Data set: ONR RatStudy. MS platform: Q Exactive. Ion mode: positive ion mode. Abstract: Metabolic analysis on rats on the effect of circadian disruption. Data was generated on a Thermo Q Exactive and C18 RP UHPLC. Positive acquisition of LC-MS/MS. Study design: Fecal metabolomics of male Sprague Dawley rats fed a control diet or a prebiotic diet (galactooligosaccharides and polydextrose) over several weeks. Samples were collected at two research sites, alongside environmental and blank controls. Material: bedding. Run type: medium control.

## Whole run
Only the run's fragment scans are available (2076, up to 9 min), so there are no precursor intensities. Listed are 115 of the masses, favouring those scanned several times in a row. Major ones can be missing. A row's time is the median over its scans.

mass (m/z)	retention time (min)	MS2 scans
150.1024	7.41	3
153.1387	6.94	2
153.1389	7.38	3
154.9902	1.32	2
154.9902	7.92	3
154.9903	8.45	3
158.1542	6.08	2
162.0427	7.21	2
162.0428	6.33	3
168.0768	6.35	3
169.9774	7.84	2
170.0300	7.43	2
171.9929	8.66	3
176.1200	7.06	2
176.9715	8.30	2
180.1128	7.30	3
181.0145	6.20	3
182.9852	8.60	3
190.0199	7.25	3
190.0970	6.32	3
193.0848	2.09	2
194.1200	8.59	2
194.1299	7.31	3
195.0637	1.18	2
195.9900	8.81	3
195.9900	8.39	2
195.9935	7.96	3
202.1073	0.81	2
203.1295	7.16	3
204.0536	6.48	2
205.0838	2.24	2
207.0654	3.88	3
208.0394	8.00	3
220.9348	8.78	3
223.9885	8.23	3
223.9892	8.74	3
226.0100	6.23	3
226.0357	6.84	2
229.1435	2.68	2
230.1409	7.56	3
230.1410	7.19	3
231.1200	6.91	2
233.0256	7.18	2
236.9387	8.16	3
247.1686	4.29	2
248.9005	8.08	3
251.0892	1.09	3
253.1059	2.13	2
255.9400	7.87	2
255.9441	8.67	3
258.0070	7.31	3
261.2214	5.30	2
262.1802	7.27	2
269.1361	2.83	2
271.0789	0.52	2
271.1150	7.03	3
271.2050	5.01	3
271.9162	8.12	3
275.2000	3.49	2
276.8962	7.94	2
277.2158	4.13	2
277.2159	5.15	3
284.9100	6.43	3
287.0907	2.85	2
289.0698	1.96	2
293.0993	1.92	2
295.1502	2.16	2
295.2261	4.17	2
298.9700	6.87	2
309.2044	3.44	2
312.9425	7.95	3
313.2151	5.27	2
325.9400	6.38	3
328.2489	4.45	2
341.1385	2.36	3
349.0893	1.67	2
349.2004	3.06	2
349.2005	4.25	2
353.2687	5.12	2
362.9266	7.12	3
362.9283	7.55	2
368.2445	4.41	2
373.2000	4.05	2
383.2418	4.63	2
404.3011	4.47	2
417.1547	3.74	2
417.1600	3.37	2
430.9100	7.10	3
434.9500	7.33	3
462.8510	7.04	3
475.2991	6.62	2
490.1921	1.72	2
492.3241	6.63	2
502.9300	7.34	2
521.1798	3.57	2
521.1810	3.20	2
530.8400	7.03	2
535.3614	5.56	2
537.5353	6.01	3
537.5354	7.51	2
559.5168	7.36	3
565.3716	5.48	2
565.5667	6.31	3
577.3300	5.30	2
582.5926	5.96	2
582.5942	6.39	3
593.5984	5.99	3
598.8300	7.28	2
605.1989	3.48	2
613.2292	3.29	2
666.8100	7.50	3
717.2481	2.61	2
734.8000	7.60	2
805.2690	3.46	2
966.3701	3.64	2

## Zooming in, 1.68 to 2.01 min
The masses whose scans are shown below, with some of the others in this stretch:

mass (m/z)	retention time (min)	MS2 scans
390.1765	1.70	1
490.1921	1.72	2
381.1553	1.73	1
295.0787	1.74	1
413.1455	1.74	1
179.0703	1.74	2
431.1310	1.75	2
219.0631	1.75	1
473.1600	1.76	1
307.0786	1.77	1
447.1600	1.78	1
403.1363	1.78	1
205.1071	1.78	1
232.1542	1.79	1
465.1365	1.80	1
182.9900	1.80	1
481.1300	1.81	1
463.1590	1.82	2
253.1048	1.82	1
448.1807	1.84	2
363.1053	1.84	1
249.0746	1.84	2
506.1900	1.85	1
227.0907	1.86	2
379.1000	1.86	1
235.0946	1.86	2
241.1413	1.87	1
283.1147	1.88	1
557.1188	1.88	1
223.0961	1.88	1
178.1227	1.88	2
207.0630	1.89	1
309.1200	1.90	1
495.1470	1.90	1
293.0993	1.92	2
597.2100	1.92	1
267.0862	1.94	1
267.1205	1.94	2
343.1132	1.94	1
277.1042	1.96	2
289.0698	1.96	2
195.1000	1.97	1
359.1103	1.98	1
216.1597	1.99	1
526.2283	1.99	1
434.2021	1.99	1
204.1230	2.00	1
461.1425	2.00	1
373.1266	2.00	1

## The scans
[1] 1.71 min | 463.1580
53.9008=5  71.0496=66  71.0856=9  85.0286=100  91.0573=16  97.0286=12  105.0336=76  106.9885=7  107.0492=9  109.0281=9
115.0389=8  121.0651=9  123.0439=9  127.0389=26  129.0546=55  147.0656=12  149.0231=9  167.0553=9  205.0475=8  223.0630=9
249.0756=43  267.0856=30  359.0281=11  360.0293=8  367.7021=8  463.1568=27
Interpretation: C21H28NaO10+; most likely C21H28O10 as [M+Na]+. No structure assigned. This scan alone may not settle the call. Confidence 0.73.
Assigned peaks:
71.0496 C4H7O+
71.0856 C5H11+
85.0286 C4H5O2+
97.0286 C5H5O2+
105.0336 C7H5O+
107.0492 C7H7O+
109.0281 C6H5O2+
115.0389 C5H7O3+
121.0651 C8H9O+
123.0439 C7H7O2+
127.0389 C6H7O3+
129.0546 C6H9O3+
147.0656 C6H11O4+
149.0231 C8H5O3+
167.0553 C5H11O6+
205.0475 C9H10NaO4+
249.0756 C13H13O5+
463.1568 C21H28NaO10+ precursor
Possible structures for C21H28O10 [M+Na]+ (probability):
COc1cc(C(O)C(CO)Oc2c(OC)cc(C(O)C(O)CO)cc2OC)ccc1O: 0.28
other: 0.72

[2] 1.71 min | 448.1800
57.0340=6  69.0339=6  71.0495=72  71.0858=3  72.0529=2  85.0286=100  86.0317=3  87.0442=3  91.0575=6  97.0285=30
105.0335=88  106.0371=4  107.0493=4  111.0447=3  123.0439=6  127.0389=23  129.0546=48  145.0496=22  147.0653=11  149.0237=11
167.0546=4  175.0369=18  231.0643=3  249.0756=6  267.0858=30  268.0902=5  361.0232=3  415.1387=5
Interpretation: C19H30NO11+; most likely C19H26O11 as [M+NH4]+. No structure assigned. Confidence 0.97. Class: Organooxygen compounds.
Assigned peaks:
57.0340 C3H5O+
69.0339 C4H5O+
71.0495 C4H7O+
85.0286 C4H5O2+
97.0285 C5H5O2+
105.0335 C7H5O+
123.0439 C7H7O2+
127.0389 C6H7O3+
129.0546 C6H9O3+
145.0496 C6H9O4+
147.0653 C6H11O4+
149.0237 C8H5O3+
267.0858 C13H15O6+ (loss of C6H15NO5)

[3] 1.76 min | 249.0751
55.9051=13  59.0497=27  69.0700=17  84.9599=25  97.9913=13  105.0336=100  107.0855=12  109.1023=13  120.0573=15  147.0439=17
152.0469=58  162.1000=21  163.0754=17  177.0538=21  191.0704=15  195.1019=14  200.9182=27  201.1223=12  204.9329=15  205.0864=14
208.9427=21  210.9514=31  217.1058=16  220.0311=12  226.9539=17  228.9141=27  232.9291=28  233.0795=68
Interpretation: Best ion formula, uncertain: C13H13O5+.

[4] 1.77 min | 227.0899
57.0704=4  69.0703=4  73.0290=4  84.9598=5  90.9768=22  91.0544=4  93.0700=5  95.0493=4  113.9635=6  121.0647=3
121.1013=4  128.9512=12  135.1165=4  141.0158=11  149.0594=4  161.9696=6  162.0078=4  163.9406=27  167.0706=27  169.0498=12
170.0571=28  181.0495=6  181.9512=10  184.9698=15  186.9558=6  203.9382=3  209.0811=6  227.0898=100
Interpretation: C11H15O5+; most likely C11H14O5 as [M+H]+. No structure assigned. This scan alone may not settle the call. Confidence 0.73.
Assigned peaks:
57.0704 C4H9+ (loss of C7H6O5)
69.0703 C5H9+ (loss of C6H6O5)
73.0290 C3H5O2+ (loss of C8H10O3)
91.0544 C7H7+ (loss of C4H8O5)
93.0700 C7H9+ (loss of C4H6O5)
95.0493 C6H7O+ (loss of C5H8O4)
121.0647 C8H9O+ (loss of C3H6O4)
121.1013 C9H13+ (loss of C2H2O5)
149.0594 C9H9O2+ (loss of C2H6O3)
167.0706 C9H11O3+ (loss of C2H4O2)
169.0498 C8H9O4+ (loss of C3H6O)
170.0571 C8H10O4+•
181.0495 C9H9O4+ (loss of C2H6O)
209.0811 C11H13O4+ (loss of H2O)
227.0898 C11H15O5+ precursor
Possible structures for C11H14O5 [M+H]+ (probability):
Sarracenin, COC(=O)C1=COC2OC3CC1C2C(C)O3: 0.06
COC(=O)C1=COC2OCC3C(O)CC1C23: 0.06
COC(=O)C1=COC2OC3OC(C)CC2C13: 0.04
COC(=O)C1=COC(C)C2COC(=O)CC12: 0.03
other: 0.81

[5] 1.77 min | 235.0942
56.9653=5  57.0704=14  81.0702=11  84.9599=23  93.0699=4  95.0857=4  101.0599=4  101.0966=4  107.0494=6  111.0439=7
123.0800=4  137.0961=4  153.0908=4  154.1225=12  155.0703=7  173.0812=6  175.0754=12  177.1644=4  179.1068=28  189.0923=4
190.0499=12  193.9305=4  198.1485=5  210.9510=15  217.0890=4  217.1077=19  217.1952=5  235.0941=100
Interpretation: The ion is C11H16NaO4+. This ion alone may not settle the call. Confidence 0.98.
Assigned peaks:
57.0704 C4H9+ (loss of C7H7NaO4)
81.0702 C6H9+ (loss of C5H7NaO4)
93.0699 C7H9+ (loss of C4H7NaO4)
95.0857 C7H11+ (loss of C4H5NaO4)
101.0599 C5H9O2+ (loss of C6H7NaO2)
101.0966 C6H13O+ (loss of C5H3NaO3)
107.0494 C7H7O+ (loss of C4H9NaO3)
111.0439 C6H7O2+ (loss of C5H9NaO2)
123.0800 C8H11O+ (loss of C3H5NaO3)
137.0961 C9H13O+ (loss of C2H3NaO3)
153.0908 C9H13O2+ (loss of C2H3NaO2)
155.0703 C8H11O3+ (loss of C3H5NaO)
173.0812 C8H13O4+ (loss of C3H3Na)
175.0754 C11H11O2+
235.0941 C11H16NaO4+ precursor

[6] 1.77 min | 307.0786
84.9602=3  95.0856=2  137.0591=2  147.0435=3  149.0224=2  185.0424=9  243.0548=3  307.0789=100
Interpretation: C13H16NaO7+; most likely C13H16O7 as [M+Na]+. No structure assigned. Confidence 0.85.
Assigned peaks:
95.0856 C7H11+
137.0591 C8H9O2+ (loss of C5H7NaO5)
147.0435 C9H7O2+ (loss of C4H9NaO5)
149.0224 C8H5O3+ (loss of C5H11NaO4)
185.0424 C6H10NaO5+ (loss of C7H6O2)
307.0789 C13H16NaO7+ precursor
Possible structures for C13H16O7 [M+Na]+ (probability):
[(2S,3R,5S,6R)-2,3,4,5,6-pentahydroxycyclohexyl] benzoate, O=C(OC1C(O)C(O)C(O)C(O)C1O)c1ccccc1: 0.18
Helicid, O=Cc1ccc(OC2OC(CO)C(O)C(O)C2O)cc1: 0.16
Benzoyl-beta-D-glucoside, O=C(OC1OC(CO)C(O)C(O)C1O)c1ccccc1: 0.08
other: 0.58

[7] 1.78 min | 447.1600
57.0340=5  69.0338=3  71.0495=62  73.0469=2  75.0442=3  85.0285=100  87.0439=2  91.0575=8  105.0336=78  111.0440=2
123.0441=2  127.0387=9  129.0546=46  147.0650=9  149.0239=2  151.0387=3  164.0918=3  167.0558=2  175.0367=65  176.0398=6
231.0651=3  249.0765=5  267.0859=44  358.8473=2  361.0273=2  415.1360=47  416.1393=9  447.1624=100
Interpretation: Best ion formula, uncertain: C21H28NaO9+. Confidence 0.66.
Assigned peaks:
57.0340 C3H5O+
71.0495 C4H7O+
85.0285 C4H5O2+
105.0336 C7H5O+
127.0387 C6H7O3+
129.0546 C6H9O3+
147.0650 C6H11O4+
175.0367 C8H8NaO3+
249.0765 C13H13O5+ (loss of C8H15NaO4)
415.1360 C20H24NaO8+ (loss of CH4O)
447.1624 C21H28NaO9+ precursor

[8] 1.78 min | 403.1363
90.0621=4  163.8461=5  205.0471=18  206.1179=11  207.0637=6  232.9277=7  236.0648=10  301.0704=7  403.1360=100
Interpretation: C19H24NaO8+; most likely C19H24O8 as [M+Na]+. No structure assigned. Confidence 0.73.
Assigned peaks:
205.0471 C9H10NaO4+ (loss of C10H14O4)
207.0637 C9H12NaO4+ (loss of C10H12O4)
236.0648 C10H13NaO5+•
403.1360 C19H24NaO8+ precursor

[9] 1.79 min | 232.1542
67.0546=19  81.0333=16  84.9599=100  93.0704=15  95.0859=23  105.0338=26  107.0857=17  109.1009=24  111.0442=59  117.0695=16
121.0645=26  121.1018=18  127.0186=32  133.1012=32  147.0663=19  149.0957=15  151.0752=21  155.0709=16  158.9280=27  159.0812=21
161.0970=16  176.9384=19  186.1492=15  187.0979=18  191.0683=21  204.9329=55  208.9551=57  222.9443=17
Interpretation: Best ion formula, uncertain: C11H22NO4+. Confidence 0.80.
Assigned peaks:
67.0546 C5H7+ (loss of C6H15NO4)
81.0333 C5H5O+
93.0704 C7H9+
95.0859 C7H11+ (loss of C4H11NO4)
105.0338 C7H5O+
107.0857 C8H11+
109.1009 C8H13+ (loss of C3H9NO4)
111.0442 C6H7O2+
117.0695 C9H9+
121.0645 C8H9O+
121.1018 C9H13+
133.1012 C10H13+
147.0663 C6H11O4+ (loss of C5H11N)
149.0957 C10H13O+
151.0752 C9H11O2+
155.0709 C8H11O3+
161.0970 C11H13O+
186.1492 C10H20NO2+ (loss of CH2O2)
187.0979 C9H15O4+ (loss of C2H7N)

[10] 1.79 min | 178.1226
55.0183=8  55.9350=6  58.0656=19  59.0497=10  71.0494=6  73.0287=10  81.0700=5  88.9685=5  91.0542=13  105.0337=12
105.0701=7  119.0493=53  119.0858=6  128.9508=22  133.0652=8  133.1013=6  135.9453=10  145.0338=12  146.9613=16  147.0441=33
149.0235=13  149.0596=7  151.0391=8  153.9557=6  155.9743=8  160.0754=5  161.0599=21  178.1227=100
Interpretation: C11H16NO+; most likely C11H15NO as [M+H]+. No structure assigned.

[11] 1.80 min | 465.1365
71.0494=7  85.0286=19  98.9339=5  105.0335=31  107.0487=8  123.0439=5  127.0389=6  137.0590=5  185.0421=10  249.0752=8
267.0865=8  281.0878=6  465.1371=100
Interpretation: Low-mass fragments fit 85.0286 C4H5O2+. Candidate ion formulas, none certain: C20H26NaO11+ 0.50; C18H29N2O8S2+ 0.10. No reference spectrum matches.

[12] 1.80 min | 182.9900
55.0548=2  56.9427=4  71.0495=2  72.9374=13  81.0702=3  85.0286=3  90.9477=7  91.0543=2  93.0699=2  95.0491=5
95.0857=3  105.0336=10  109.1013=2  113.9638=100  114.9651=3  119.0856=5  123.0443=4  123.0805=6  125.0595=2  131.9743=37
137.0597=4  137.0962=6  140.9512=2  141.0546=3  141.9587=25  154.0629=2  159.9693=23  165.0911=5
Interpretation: Reads as inorganic or metal-containing ion. This scan alone may not settle the call. Confidence 0.78.

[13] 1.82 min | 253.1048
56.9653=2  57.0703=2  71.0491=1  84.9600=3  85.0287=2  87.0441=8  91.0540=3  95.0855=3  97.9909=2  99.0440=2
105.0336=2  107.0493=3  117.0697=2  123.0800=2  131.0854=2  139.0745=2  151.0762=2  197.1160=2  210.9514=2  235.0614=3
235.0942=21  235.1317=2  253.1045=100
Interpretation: Neutral losses: H2O to 235.0942. Candidate ion formulas, none certain: C11H18NaO5+ 0.52. The first would be C11H18O5 as [M+Na]+. If C11H18NaO5+: fragments: 235.0942 C11H16NaO4+, 151.0762 C9H11O2+, 139.0745 C8H11O2+, 131.0854 C10H11+, 123.0800 C8H11O+, 117.0697 C9H9+, 107.0493 C7H7O+, 105.0336 C7H5O+, 99.0440 C5H7O2+, 95.0855 C7H11+, 91.0540 C7H7+, 87.0441 C4H7O2+, 85.0287 C4H5O2+, 71.0491 C4H7O+, 57.0703 C4H9+. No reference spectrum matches.

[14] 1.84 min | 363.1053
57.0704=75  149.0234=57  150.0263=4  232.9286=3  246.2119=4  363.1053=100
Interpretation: Best ion formula, uncertain: C16H20NaO8+. This ion alone may not settle the call. Confidence 0.59.
Assigned peaks:
57.0704 C4H9+
149.0234 C8H5O3+
363.1053 C16H20NaO8+ precursor

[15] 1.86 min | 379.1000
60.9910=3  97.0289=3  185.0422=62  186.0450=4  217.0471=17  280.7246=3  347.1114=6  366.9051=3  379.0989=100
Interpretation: C16H20NaO9+; most likely C16H20O9 as [M+Na]+. No structure assigned. Confidence 0.84.
Assigned peaks:
60.9910 CHO3+
97.0289 C5H5O2+
185.0422 C6H10NaO5+ (loss of C10H10O4)
217.0471 C10H10NaO4+ (loss of C6H10O5)
379.0989 C16H20NaO9+ precursor
Possible structures for C16H20O9 [M+Na]+ (probability):
Feruloyl Hexoside, COc1cc(C=CC(=O)OC2OC(CO)C(O)C(O)C2O)ccc1O: 0.07
COc1cc(C=CC(=O)O)ccc1OC1OC(CO)C(O)C(O)C1O: 0.07
C=CC1C=C2CC(OC3OC(CO)C(O)C(O)C3O)OC=C2C(=O)O1: 0.03
other: 0.83

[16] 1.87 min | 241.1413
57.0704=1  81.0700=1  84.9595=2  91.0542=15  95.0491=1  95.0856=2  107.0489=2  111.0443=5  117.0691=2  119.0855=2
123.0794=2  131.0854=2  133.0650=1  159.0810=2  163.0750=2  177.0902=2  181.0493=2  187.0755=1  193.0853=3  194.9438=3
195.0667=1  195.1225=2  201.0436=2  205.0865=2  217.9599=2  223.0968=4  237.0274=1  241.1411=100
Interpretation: Low-mass fragments fit 57.0704 C4H9+. Formula: undetermined. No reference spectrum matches.

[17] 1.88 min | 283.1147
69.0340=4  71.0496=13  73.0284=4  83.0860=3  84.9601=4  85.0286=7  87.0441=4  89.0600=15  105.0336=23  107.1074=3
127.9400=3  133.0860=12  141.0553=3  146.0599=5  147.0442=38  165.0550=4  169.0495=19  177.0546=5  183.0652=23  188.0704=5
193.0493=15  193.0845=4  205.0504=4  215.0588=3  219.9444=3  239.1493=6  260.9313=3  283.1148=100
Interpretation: Low-mass fragments fit 141.0553 C7H9O3+, 89.0600 C4H9O2+, 87.0441 C4H7O2+, 85.0286 C4H5O2+, 83.0860 C6H11+, 73.0284 C3H5O2+, 69.0340 C4H5O+. Commonly read as 89.0600 (polyethylene glycol unit), though other structures fit. Formula: undetermined. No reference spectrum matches.

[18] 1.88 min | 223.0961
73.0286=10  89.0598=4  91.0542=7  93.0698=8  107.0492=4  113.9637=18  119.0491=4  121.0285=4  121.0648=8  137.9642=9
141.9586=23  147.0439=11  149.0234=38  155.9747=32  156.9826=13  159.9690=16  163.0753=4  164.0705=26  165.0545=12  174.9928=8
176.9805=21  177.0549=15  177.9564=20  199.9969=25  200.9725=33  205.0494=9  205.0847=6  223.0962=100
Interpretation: C12H15O4+; most likely C12H14O4 as [M+H]+. No structure assigned. Much of the strong signal is not assigned to this ion.

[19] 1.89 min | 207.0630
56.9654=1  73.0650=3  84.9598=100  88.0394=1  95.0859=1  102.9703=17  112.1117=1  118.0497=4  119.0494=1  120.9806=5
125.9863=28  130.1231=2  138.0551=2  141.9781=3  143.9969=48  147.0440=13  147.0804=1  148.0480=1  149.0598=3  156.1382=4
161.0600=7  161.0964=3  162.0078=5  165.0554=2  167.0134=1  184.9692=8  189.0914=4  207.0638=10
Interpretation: Reads as calcium adduct ion (CaC5H15N2O4+). Possibly formed in the source. Confidence 0.87.

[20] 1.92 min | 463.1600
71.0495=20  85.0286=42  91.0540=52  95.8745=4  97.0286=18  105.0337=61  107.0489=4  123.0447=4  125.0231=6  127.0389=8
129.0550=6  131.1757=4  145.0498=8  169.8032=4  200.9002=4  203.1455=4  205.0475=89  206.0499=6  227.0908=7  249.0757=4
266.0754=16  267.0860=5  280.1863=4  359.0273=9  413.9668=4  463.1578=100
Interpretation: Best ion formula, uncertain: C23H27O10+. Confidence 0.51.
Assigned peaks:
71.0495 C4H7O+
85.0286 C4H5O2+
91.0540 C7H7+
97.0286 C5H5O2+
105.0337 C7H5O+
107.0489 C7H7O+
123.0447 C7H7O2+
125.0231 C6H5O3+
127.0389 C6H7O3+
129.0550 C6H9O3+
145.0498 C6H9O4+
227.0908 C11H15O5+
249.0757 C13H13O5+
267.0860 C13H15O6+ (loss of C10H12O4)
463.1578 C23H27O10+ precursor

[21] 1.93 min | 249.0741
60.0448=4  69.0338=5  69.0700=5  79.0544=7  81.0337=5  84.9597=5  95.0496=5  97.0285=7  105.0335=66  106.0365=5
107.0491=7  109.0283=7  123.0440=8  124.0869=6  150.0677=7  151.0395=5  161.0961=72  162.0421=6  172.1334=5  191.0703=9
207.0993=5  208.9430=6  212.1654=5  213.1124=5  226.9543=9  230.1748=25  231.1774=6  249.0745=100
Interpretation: Low-mass fragments fit 79.0544 C6H7+, 69.0700 C5H9+, 60.0448 C2H6NO+. Formula: undetermined. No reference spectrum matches.

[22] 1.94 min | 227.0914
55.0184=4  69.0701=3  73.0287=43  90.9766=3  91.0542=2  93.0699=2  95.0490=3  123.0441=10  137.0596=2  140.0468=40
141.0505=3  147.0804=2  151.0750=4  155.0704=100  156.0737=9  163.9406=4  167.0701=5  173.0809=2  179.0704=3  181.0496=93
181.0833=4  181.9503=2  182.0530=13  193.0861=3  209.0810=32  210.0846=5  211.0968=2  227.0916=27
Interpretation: [M+H]+ of C11H14O5, probably COc1cc(C(=O)CCO)cc(OC)c1O. Confidence 0.72.
Assigned peaks:
55.0184 C3H3O+ (loss of C8H12O4)
73.0287 C3H5O2+ (loss of C8H10O3)
123.0441 C7H7O2+ (loss of C4H8O3)
140.0468 C7H8O3+•
155.0704 C8H11O3+ from *c1cc(OC)c(O)c(OC)c1
167.0701 C9H11O3+ (loss of C2H4O2)
181.0496 C9H9O4+ (loss of C2H6O)
209.0810 C11H13O4+ (loss of H2O)
227.0916 C11H15O5+ precursor
Possible structures for C11H14O5 [M+H]+ (probability):
COc1cc(C(=O)CCO)cc(OC)c1O: 0.72
other: 0.28

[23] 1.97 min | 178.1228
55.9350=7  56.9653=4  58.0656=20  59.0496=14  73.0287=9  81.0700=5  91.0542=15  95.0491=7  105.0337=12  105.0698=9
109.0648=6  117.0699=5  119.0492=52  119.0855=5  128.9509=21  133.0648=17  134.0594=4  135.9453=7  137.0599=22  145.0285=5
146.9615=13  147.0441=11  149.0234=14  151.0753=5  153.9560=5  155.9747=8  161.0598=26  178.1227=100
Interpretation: C11H16NO+; most likely C11H15NO as [M+H]+. No structure assigned. Confidence 0.84.
Assigned peaks:
58.0656 C3H8N+ (loss of C8H8O)
59.0496 C3H7O+ (loss of C8H9N)
81.0700 C6H9+ (loss of C5H7NO)
91.0542 C7H7+ (loss of C4H9NO)
95.0491 C6H7O+ (loss of C5H9N)
105.0337 C7H5O+ (loss of C4H11N)
105.0698 C8H9+ (loss of C3H7NO)
109.0648 C7H9O+ (loss of C4H7N)
117.0699 C9H9+ (loss of C2H7NO)
119.0492 C8H7O+ (loss of C3H9N)
119.0855 C9H11+ (loss of C2H5NO)
133.0648 C9H9O+ (loss of C2H7N)
134.0594 C8H8NO+ (loss of C3H8)
178.1227 C11H16NO+ precursor

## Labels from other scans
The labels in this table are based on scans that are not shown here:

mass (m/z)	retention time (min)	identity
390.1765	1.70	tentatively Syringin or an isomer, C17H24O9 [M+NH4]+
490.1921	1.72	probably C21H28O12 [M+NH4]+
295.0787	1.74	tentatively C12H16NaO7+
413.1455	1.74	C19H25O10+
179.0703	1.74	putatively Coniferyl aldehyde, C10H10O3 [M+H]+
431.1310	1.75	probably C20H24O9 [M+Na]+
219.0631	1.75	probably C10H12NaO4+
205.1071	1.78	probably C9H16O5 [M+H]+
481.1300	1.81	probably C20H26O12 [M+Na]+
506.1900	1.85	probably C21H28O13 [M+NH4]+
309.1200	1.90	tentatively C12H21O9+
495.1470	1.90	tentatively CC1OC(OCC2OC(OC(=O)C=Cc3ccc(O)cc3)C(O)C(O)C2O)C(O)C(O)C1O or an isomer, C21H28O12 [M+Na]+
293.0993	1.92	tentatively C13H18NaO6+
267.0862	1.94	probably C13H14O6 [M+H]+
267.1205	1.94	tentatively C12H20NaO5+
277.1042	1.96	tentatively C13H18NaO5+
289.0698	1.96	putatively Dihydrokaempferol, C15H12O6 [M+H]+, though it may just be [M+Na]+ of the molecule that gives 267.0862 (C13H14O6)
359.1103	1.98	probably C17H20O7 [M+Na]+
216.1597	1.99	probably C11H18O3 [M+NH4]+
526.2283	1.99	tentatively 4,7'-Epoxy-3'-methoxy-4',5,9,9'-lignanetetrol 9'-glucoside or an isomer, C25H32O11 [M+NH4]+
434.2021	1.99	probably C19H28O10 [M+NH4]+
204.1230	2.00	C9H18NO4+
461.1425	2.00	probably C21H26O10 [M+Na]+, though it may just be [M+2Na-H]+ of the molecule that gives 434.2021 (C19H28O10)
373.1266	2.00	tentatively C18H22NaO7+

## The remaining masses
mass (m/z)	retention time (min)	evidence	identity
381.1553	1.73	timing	probably [M+H]+ of the molecule that gives 403.1363 (C19H24O8)
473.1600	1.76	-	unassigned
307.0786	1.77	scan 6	probably C13H16O7 [M+Na]+
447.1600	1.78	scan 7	tentatively C21H28NaO9+
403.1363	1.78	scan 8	probably C19H24O8 [M+Na]+
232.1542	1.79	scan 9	tentatively C11H22NO4+
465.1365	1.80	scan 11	unassigned
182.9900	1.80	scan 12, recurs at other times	probably an inorganic or metal-containing ion (perhaps background, or a peak's tail)
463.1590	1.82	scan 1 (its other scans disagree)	probably C21H28O10 [M+Na]+
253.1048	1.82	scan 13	unassigned
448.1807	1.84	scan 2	probably C19H26O11 [M+NH4]+
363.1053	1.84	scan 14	tentatively C16H20NaO8+
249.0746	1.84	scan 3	tentatively C13H13O5+
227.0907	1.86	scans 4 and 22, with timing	likely COc1cc(C(=O)CCO)cc(OC)c1O, C11H14O5 [M+H]+, though it may just be [M+Na]+ of the molecule that gives 205.1071 (C9H16O5)
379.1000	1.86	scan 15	probably C16H20O9 [M+Na]+
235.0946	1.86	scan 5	probably C11H16NaO4+
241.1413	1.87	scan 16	unassigned
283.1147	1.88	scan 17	unassigned
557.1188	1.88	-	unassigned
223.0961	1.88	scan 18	probably C12H14O4 [M+H]+ (the spectrum may be mixed)
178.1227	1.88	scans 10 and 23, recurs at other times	probably C11H15NO [M+H]+ (perhaps background, or a peak's tail)
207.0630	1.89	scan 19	probably a calcium adduct ion
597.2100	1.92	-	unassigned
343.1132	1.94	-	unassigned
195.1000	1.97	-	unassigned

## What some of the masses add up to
- At 1.78 min, 2 masses probably come from one molecule, C19H24O8: 403.1363 [M+Na]+ and 381.1553 [M+H]+.